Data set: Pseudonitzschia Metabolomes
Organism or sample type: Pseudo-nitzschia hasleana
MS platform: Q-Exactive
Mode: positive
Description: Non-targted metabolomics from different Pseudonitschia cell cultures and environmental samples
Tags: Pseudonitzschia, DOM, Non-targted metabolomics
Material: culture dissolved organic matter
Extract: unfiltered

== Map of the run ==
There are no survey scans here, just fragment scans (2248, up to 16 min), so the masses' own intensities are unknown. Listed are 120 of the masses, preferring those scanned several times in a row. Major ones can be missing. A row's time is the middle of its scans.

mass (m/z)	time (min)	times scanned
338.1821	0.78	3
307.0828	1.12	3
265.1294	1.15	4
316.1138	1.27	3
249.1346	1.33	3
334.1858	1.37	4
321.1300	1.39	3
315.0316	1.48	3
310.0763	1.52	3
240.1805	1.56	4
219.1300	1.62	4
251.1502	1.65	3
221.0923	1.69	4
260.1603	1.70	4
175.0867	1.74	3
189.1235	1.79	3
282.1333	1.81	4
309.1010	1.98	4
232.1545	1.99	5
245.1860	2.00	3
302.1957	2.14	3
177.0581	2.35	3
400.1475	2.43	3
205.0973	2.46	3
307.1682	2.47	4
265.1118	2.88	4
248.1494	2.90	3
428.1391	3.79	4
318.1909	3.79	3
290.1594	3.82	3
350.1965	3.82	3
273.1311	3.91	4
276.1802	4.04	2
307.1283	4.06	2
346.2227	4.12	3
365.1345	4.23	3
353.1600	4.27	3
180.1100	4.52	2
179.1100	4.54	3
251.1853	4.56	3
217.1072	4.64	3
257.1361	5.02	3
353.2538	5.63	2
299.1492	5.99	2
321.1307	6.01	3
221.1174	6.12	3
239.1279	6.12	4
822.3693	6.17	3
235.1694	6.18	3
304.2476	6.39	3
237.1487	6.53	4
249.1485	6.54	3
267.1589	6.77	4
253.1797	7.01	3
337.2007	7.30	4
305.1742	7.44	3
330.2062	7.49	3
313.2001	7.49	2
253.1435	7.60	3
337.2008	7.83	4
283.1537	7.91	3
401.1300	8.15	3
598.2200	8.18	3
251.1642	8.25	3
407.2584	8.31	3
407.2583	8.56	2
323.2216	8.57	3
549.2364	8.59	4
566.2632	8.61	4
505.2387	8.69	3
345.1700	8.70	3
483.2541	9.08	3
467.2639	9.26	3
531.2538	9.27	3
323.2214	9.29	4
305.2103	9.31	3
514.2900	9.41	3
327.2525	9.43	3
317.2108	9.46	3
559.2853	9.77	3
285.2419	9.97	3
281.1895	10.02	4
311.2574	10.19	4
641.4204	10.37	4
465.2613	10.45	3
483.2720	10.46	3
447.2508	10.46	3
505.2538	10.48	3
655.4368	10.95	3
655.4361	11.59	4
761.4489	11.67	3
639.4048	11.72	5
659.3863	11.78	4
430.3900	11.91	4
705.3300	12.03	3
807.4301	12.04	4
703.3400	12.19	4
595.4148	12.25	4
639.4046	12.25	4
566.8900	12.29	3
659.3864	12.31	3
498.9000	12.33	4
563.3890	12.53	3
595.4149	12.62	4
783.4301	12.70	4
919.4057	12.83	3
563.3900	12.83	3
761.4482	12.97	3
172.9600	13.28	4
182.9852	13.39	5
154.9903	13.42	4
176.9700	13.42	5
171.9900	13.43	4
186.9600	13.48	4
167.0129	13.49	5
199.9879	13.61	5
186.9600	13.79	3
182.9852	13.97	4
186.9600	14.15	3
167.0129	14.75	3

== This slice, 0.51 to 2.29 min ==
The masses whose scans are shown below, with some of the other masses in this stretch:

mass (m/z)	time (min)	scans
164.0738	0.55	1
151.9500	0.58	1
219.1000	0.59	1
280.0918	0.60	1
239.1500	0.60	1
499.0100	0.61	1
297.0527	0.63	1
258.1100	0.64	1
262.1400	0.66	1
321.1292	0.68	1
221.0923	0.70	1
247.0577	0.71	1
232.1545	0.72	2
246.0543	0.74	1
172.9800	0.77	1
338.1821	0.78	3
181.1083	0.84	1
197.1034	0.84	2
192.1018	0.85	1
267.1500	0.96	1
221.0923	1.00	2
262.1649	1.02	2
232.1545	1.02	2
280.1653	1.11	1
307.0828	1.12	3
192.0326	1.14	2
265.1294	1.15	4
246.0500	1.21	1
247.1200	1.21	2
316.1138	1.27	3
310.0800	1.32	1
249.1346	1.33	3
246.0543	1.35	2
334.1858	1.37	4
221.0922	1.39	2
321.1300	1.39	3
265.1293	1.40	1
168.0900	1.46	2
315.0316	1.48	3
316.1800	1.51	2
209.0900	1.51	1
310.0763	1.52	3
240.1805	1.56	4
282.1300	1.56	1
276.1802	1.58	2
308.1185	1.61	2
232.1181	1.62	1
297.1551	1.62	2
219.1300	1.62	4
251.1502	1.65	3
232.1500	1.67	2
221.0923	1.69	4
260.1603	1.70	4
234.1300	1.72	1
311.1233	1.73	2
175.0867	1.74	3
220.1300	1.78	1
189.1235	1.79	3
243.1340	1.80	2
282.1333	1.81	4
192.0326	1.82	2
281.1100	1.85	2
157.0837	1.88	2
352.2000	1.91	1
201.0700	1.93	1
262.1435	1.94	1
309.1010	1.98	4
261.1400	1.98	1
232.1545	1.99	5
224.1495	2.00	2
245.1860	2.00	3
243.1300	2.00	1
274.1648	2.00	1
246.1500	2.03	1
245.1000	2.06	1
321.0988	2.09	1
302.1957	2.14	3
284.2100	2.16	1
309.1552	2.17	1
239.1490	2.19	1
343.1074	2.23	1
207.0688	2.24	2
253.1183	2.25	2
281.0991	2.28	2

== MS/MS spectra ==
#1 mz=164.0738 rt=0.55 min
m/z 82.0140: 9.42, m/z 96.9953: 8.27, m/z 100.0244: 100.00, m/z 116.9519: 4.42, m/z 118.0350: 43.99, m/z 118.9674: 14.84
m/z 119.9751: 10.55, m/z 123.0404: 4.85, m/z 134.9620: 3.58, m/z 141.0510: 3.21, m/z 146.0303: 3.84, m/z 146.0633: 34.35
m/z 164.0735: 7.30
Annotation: Best ion formula, uncertain: C6H14NO2S+. This ion alone may not settle the call. Much of the strong signal is not assigned to this ion.

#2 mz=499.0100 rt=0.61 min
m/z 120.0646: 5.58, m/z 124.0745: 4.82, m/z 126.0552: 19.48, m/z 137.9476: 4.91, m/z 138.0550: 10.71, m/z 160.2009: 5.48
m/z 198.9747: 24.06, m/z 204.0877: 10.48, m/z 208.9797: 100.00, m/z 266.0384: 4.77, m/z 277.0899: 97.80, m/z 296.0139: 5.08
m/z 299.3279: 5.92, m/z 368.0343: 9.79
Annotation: Fragments with one fitting formula: 138.0550 C7H8NO2+, 126.0552 C6H8NO2+.

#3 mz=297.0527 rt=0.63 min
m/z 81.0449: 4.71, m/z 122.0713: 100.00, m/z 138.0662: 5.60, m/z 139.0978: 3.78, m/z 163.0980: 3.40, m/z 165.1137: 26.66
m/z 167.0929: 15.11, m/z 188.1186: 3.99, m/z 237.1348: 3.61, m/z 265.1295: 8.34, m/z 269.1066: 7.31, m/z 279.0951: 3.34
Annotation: Not annotated.

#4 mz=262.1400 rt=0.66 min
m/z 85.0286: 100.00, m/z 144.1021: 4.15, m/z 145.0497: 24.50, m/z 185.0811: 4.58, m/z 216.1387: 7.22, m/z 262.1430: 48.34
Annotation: Best ion formula, uncertain: C10H20N3O5+. This ion alone may not settle the call.
Fragment ions:
85.0286: C4H5O2+
144.1021: C7H14NO2+
145.0497: C6H9O4+
185.0811: C9H13O4+ loss of CH7N3O
262.1430: C10H20N3O5+ (precursor)

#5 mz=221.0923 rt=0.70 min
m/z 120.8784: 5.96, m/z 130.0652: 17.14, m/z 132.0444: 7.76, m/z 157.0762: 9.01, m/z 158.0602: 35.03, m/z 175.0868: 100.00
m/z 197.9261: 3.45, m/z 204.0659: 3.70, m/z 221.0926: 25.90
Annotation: [M+H]+ of C11H12N2O3; best candidate, uncertain: Oxindolylalanine, NC(CC1C(=O)Nc2ccccc21)C(=O)O. Class: Indoles and derivatives.
Ranked candidates for C11H12N2O3 [M+H]+:
Oxindolylalanine, NC(CC1C(=O)Nc2ccccc21)C(=O)O, p=0.64
O=C(O)C1CC2c3ccccc3NOC2N1, p=0.04
2-(3-amino-2-oxo-3,4-dihydro-1H-quinolin-4-yl)acetic acid, NC1C(=O)Nc2ccccc2C1CC(=O)O, p=0.04
O=C(O)C1CC2(O)c3ccccc3NC2N1, p=0.03
none of these, p=0.25
Fragment ions:
130.0652: C9H8N+ loss of C2H5NO3
132.0444: C8H6NO+ loss of C3H7NO2
157.0762: C10H9N2+ loss of CH2O2 + H2O
158.0602: C10H8NO+ loss of CH5NO2
175.0868: C10H11N2O+ loss of CH2O2
221.0926: C11H13N2O3+ (precursor)

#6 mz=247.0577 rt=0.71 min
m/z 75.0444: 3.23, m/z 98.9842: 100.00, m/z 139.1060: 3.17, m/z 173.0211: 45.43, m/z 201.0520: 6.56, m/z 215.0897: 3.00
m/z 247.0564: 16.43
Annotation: [M+H]+ of C6H15O8P, probably glycero-3-phospho-(1'-glycerol), O=P(O)(OCC(O)CO)OCC(O)CO.
Ranked candidates for C6H15O8P [M+H]+:
glycero-3-phospho-(1'-glycerol), O=P(O)(OCC(O)CO)OCC(O)CO, p=0.72
O=P(O)(OCC(O)CO)OC(CO)CO, p=0.04
none of these, p=0.24
Fragment ions:
98.9842: H4O4P+
173.0211: C3H10O6P+ loss of C3H6O2
201.0520: C5H14O6P+ loss of CH2O2
247.0564: C6H16O8P+ (precursor)

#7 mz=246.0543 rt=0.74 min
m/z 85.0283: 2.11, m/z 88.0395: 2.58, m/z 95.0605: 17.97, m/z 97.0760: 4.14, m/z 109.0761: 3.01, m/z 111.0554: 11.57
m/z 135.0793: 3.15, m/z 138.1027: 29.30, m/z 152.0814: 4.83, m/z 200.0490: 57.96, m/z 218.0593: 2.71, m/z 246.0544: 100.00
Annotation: C8H12N3O4S+; most likely C8H11N3O4S as [M+H]+. No structure assigned. A better scan would help confirm this.
Fragment ions:
88.0395: C3H6NO2+
95.0605: C5H7N2+
97.0760: C5H9N2+
109.0761: C6H9N2+
111.0554: C5H7N2O+
138.1027: C7H12N3+
152.0814: C7H10N3O+ loss of CH2O3S
200.0490: C7H10N3O2S+ loss of CH2O2
218.0593: C7H12N3O3S+ loss of CO
246.0544: C8H12N3O4S+ (precursor)

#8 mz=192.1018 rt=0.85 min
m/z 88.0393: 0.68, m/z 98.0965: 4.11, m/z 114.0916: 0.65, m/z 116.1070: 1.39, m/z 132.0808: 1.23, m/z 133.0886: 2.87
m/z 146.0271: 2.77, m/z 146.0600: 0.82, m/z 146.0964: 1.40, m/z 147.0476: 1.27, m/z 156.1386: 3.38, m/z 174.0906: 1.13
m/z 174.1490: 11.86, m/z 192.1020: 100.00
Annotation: Best ion formula, uncertain: C11H14NO2+.

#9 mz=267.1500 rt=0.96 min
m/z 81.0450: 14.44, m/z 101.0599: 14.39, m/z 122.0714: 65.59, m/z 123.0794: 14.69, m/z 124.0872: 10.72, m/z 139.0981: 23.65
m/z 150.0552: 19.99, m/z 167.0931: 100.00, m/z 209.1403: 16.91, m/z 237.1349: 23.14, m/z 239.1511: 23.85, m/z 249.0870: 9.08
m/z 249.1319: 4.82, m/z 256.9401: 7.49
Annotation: Fragments with one fitting formula: 81.0450 C4H5N2+.

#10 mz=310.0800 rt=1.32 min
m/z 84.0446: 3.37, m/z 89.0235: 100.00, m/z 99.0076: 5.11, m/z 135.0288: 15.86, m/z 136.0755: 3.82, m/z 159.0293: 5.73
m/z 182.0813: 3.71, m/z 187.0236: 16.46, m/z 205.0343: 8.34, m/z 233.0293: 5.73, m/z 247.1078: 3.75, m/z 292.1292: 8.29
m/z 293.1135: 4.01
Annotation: Fragments with one fitting formula: 159.0293 C6H7O5+, 99.0076 C4H3O3+, 89.0235 C3H5O3+.

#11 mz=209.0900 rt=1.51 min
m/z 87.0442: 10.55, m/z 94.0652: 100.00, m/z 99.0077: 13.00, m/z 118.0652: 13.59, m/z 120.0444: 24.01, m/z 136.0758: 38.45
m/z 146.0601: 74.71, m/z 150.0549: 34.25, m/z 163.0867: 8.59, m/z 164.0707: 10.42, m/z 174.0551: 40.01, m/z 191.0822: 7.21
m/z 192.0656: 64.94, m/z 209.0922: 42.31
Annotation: Best ion formula, uncertain: C8H14N2NaO3+. The call may need more than this one scan.
Ranked candidates for C8H14N2O3 [M+Na]+:
1-(3-amino-3-oxopropyl)pyrrolidine-2-carboxylic acid, NC(=O)CCN1CCCC1C(=O)O, p=0.24
4-[(4-amino-4-oxobutan-2-yl)amino]but-2-enoic acid, CC(CC(N)=O)NCC=CC(=O)O, p=0.03
none of these, p=0.73
Fragment ions:
87.0442: C4H7O2+
94.0652: C6H8N+
99.0077: C4H3O3+
118.0652: C8H8N+
120.0444: C7H6NO+
136.0758: C8H10NO+
150.0549: C8H8NO2+
209.0922: C8H14N2NaO3+ (precursor)

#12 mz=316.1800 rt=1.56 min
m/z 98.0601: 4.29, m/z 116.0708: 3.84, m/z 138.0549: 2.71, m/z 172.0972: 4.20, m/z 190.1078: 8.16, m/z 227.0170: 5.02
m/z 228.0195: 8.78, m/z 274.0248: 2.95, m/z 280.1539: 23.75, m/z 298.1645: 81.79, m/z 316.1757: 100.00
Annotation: Fragments with one fitting formula: 98.0601 C5H8NO+.

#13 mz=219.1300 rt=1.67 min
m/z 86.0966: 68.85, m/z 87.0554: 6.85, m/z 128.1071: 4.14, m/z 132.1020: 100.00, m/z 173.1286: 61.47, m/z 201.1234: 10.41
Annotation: Not annotated.

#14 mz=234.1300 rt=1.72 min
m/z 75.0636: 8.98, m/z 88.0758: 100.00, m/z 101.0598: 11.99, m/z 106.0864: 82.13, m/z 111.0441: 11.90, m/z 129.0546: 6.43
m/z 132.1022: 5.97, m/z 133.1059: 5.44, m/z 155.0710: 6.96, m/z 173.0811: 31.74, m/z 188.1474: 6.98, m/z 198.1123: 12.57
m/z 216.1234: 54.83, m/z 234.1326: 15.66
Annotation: Fragments with one fitting formula: 106.0864 C4H12NO2+.

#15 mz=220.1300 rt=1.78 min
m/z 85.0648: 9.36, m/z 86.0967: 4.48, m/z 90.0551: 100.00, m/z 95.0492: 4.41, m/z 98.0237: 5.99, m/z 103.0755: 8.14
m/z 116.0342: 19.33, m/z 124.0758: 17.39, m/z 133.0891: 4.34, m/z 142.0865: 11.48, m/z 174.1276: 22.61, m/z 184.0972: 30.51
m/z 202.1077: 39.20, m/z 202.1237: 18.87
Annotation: Fragments with one fitting formula: 142.0865 C7H12NO2+, 124.0758 C7H10NO+, 116.0342 C4H6NO3+, 103.0755 C5H11O2+, 98.0237 C4H4NO2+, 90.0551 C3H8NO2+, 85.0648 C5H9O+.

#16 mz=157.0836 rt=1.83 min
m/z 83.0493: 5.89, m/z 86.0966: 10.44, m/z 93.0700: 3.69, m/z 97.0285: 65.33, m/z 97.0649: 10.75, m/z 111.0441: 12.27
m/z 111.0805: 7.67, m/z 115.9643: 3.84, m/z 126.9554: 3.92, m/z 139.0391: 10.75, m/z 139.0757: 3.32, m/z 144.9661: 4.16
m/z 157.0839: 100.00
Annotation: Fragments with one fitting formula: 111.0441 C6H7O2+, 97.0285 C5H5O2+, 83.0493 C5H7O+.

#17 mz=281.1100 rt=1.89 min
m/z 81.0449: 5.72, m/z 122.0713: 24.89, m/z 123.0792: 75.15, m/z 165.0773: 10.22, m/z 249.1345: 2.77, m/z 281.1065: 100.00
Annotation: Fragments with one fitting formula: 81.0449 C4H5N2+.

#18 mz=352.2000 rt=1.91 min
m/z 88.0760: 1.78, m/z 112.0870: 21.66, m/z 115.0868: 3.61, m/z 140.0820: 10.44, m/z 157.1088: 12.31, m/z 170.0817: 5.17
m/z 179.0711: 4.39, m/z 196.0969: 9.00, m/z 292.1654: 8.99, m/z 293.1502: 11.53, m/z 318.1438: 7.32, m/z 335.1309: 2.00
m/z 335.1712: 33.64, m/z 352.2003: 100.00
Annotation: Fragments with one fitting formula: 157.1088 C6H13N4O+, 140.0820 C6H10N3O+, 115.0868 C5H11N2O+, 112.0870 C5H10N3+, 88.0760 C4H10NO+.

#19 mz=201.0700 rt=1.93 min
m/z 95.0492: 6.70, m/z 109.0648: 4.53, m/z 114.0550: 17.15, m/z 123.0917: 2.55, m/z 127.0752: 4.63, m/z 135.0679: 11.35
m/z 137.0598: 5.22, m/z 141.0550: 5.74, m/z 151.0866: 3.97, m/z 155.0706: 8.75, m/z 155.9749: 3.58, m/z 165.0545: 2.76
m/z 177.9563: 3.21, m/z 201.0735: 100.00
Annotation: Fragments with one fitting formula: 151.0866 C8H11N2O+, 127.0752 C7H11O2+, 123.0917 C7H11N2+, 114.0550 C5H8NO2+, 109.0648 C7H9O+, 95.0492 C6H7O+.

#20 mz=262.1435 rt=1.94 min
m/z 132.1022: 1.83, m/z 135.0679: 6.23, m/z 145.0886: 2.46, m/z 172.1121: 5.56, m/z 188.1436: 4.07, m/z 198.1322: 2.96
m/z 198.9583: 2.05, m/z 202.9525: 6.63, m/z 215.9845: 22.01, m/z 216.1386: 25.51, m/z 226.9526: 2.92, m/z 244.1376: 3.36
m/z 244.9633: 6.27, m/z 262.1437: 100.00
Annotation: [M+H]+ of C15H19NO3; best candidate, uncertain: Ximoprofen, CC(C(=O)O)c1ccc(C2CCCC(=NO)C2)cc1.

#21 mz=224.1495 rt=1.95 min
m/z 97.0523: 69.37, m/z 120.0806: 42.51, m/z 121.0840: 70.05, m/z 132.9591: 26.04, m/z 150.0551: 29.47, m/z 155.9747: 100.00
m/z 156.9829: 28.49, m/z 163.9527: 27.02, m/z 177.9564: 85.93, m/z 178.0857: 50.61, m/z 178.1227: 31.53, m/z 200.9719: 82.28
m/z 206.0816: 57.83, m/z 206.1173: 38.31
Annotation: Best ion formula, uncertain: C9H22NO5+. This ion alone may not settle the call.

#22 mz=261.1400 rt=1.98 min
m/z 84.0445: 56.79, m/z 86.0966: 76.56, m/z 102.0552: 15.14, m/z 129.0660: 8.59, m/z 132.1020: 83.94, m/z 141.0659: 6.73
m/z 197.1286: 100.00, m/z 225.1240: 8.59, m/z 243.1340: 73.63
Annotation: Fragments with one fitting formula: 141.0659 C6H9N2O2+, 132.1020 C6H14NO2+, 129.0660 C5H9N2O2+, 102.0552 C4H8NO2+, 86.0966 C5H12N+, 84.0445 C4H6NO+. Possible markers: 86.0966 (leucine or isoleucine immonium), 84.0445 (glutamate or glutamine fragment).

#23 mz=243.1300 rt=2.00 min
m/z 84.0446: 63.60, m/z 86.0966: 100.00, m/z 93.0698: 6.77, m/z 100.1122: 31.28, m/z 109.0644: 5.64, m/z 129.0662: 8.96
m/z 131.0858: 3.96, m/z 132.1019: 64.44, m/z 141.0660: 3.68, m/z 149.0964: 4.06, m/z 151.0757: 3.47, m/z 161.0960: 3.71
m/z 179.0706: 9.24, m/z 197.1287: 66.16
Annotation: Fragments with one fitting formula: 132.1019 C6H14NO2+, 100.1122 C6H14N+, 86.0966 C5H12N+. Possible markers: 86.0966 (leucine or isoleucine immonium).

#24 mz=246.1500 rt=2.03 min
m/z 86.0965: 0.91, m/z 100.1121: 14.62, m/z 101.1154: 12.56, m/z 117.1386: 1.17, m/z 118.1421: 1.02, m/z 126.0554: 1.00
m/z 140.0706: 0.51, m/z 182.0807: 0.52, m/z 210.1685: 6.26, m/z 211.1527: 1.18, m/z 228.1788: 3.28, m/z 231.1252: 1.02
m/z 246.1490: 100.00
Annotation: C15H20NO2+; most likely C15H19NO2 as [M+H]+. No structure assigned.

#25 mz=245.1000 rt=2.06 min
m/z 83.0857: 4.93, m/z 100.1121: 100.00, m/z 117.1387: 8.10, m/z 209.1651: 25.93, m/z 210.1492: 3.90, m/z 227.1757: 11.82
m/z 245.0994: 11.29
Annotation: Not annotated.

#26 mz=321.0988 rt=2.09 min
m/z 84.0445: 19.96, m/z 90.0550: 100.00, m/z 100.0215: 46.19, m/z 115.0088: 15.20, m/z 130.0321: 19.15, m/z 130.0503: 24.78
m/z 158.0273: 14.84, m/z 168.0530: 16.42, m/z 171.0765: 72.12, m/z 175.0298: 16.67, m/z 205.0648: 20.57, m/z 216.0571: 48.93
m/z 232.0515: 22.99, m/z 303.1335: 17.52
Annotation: Fragments with one fitting formula: 130.0503 C5H8NO3+, 90.0550 C3H8NO2+, 84.0445 C4H6NO+. Possible markers: 84.0445 (glutamate or glutamine fragment).

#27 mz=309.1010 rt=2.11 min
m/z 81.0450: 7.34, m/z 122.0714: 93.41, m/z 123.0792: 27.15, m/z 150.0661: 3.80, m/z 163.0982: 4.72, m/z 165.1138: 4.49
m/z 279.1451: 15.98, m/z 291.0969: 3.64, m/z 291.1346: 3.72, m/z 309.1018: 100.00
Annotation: [M+H]+ of C13H16N4O3S; best candidate, uncertain: cycotiamine, CC(=C1CCOC(=O)S1)N(C=O)Cc1cnc(C)nc1N.
Ranked candidates for C13H16N4O3S [M+H]+:
cycotiamine, CC(=C1CCOC(=O)S1)N(C=O)Cc1cnc(C)nc1N, p=0.53
none of these, p=0.47
Fragment ions:
81.0450: C4H5N2+
122.0714: C6H8N3+
123.0792: C6H9N3+•
150.0661: C7H8N3O+
163.0982: C8H11N4+
165.1138: C8H13N4+
309.1018: C13H17N4O3S+ (precursor)

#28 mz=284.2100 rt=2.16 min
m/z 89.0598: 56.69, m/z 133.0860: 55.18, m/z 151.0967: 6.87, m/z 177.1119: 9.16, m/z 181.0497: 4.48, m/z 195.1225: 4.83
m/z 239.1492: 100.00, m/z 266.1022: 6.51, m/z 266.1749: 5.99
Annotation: No annotation.

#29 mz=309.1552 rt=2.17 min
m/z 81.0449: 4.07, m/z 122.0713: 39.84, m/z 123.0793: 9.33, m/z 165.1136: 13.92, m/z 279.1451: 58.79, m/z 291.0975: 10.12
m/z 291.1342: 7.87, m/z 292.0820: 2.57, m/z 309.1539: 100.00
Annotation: Mass differences fit CH2O to 279.1451. Fragments with one fitting formula: 165.1136 C8H13N4+, 122.0713 C6H8N3+, 81.0449 C4H5N2+. Tentative formulas, best first: C14H21N4O4+, score 0.10.

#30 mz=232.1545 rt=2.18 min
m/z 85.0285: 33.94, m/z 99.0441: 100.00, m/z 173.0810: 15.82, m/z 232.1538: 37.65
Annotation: Composition C11H22NO4+; not identified further. A better scan would help confirm this.
Fragment ions:
85.0285: C4H5O2+
99.0441: C5H7O2+
173.0810: C8H13O4+ loss of C3H9N
232.1538: C11H22NO4+ (precursor)

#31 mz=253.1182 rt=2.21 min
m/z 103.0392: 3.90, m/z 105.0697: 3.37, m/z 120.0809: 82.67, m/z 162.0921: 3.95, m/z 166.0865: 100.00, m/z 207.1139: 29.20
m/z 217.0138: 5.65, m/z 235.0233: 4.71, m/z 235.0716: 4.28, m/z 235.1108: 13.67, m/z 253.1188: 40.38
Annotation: Likely Ser-phe, NC(CO)C(=O)NC(Cc1ccccc1)C(=O)O or a close isomer (C12H16N2O4, [M+H]+).
Fragment ions:
120.0809: C8H10N+
166.0865: C9H12NO2+ loss of C3H5NO2
207.1139: C11H15N2O2+ loss of CH2O2
253.1188: C12H17N2O4+ (precursor)

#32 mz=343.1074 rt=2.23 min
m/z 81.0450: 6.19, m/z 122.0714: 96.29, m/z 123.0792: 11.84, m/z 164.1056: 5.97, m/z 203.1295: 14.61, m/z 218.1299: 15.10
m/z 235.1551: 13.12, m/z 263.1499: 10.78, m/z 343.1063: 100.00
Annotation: Mass differences fit SO3 to 263.1499. Fragments with one fitting formula: 122.0714 C6H8N3+, 81.0450 C4H5N2+. Tentative formulas, best first: C13H19N4O5S+, score 0.09.

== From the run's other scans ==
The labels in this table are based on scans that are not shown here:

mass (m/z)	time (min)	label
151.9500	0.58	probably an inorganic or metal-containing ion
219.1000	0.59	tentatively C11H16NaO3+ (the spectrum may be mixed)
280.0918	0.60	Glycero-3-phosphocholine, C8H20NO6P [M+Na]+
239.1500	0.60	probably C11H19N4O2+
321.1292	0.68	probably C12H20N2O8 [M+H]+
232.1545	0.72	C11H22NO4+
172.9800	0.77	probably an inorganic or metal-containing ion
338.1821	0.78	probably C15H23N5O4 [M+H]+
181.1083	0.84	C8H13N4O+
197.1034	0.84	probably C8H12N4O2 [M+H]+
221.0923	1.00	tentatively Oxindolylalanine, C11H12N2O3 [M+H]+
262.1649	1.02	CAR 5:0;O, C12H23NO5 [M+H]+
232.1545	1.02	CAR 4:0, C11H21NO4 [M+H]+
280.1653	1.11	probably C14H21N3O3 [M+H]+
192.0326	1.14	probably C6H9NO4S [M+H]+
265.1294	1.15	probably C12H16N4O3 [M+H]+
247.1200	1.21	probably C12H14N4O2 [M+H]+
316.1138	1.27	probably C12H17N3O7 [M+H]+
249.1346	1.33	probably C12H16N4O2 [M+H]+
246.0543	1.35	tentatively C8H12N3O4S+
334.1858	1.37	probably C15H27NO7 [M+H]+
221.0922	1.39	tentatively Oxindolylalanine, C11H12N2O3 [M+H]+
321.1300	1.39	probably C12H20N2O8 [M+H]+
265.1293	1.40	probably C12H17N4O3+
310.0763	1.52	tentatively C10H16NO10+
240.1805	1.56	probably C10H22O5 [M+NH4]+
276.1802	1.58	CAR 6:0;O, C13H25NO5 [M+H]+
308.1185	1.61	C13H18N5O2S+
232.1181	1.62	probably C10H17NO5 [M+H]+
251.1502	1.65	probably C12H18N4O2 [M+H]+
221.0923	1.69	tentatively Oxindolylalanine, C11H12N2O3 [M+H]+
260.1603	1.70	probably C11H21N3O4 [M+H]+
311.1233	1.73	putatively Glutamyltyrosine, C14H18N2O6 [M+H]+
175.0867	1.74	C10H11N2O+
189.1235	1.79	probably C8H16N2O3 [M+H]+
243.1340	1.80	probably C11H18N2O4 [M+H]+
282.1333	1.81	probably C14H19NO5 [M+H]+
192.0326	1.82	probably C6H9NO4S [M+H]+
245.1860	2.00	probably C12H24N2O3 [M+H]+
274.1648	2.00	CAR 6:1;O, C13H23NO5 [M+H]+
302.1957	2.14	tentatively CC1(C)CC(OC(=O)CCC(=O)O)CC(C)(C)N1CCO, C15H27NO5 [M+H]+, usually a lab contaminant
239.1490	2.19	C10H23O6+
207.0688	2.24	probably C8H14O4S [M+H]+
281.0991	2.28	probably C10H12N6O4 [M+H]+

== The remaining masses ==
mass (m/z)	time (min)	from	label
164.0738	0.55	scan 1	tentatively C6H14NO2S+ (the spectrum may be mixed)
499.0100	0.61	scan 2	not assigned
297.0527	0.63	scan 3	not assigned
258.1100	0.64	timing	probably [M+H]+ of the molecule that gives 280.0918 (Glycero-3-phosphocholine)
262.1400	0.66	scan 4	tentatively C10H20N3O5+
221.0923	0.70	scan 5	tentatively Oxindolylalanine, C11H12N2O3 [M+H]+
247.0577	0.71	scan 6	likely glycero-3-phospho-(1'-glycerol), C6H15O8P [M+H]+
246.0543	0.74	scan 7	probably C8H11N3O4S [M+H]+
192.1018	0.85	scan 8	tentatively C11H14NO2+
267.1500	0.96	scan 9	not assigned
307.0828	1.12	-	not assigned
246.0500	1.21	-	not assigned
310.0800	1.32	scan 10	not assigned
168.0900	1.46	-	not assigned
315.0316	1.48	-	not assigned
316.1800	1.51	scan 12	not assigned
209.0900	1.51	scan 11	tentatively C8H14N2NaO3+
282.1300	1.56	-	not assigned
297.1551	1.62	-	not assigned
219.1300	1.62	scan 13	not assigned
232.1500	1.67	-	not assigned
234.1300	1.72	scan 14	not assigned
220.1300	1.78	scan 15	not assigned
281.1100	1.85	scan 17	not assigned
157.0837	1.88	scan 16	not assigned
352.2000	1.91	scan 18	not assigned
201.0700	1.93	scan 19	not assigned
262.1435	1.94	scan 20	tentatively Ximoprofen, C15H19NO3 [M+H]+
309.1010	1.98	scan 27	tentatively cycotiamine, C13H16N4O3S [M+H]+
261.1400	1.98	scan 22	not assigned
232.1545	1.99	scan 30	probably C11H22NO4+
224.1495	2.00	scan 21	tentatively C9H22NO5+
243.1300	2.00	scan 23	not assigned
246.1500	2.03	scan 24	probably C15H19NO2 [M+H]+
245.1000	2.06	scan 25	not assigned
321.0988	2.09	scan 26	not assigned
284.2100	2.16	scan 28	not assigned
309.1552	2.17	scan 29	not assigned
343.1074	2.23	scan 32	not assigned
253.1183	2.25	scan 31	likely Ser-phe or an isomer, C12H16N2O4 [M+H]+

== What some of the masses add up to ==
- At 0.60 min, 2 masses probably come from one molecule, Glycero-3-phosphocholine (C8H20NO6P): 280.0918 [M+Na]+ and 258.1100 [M+H]+.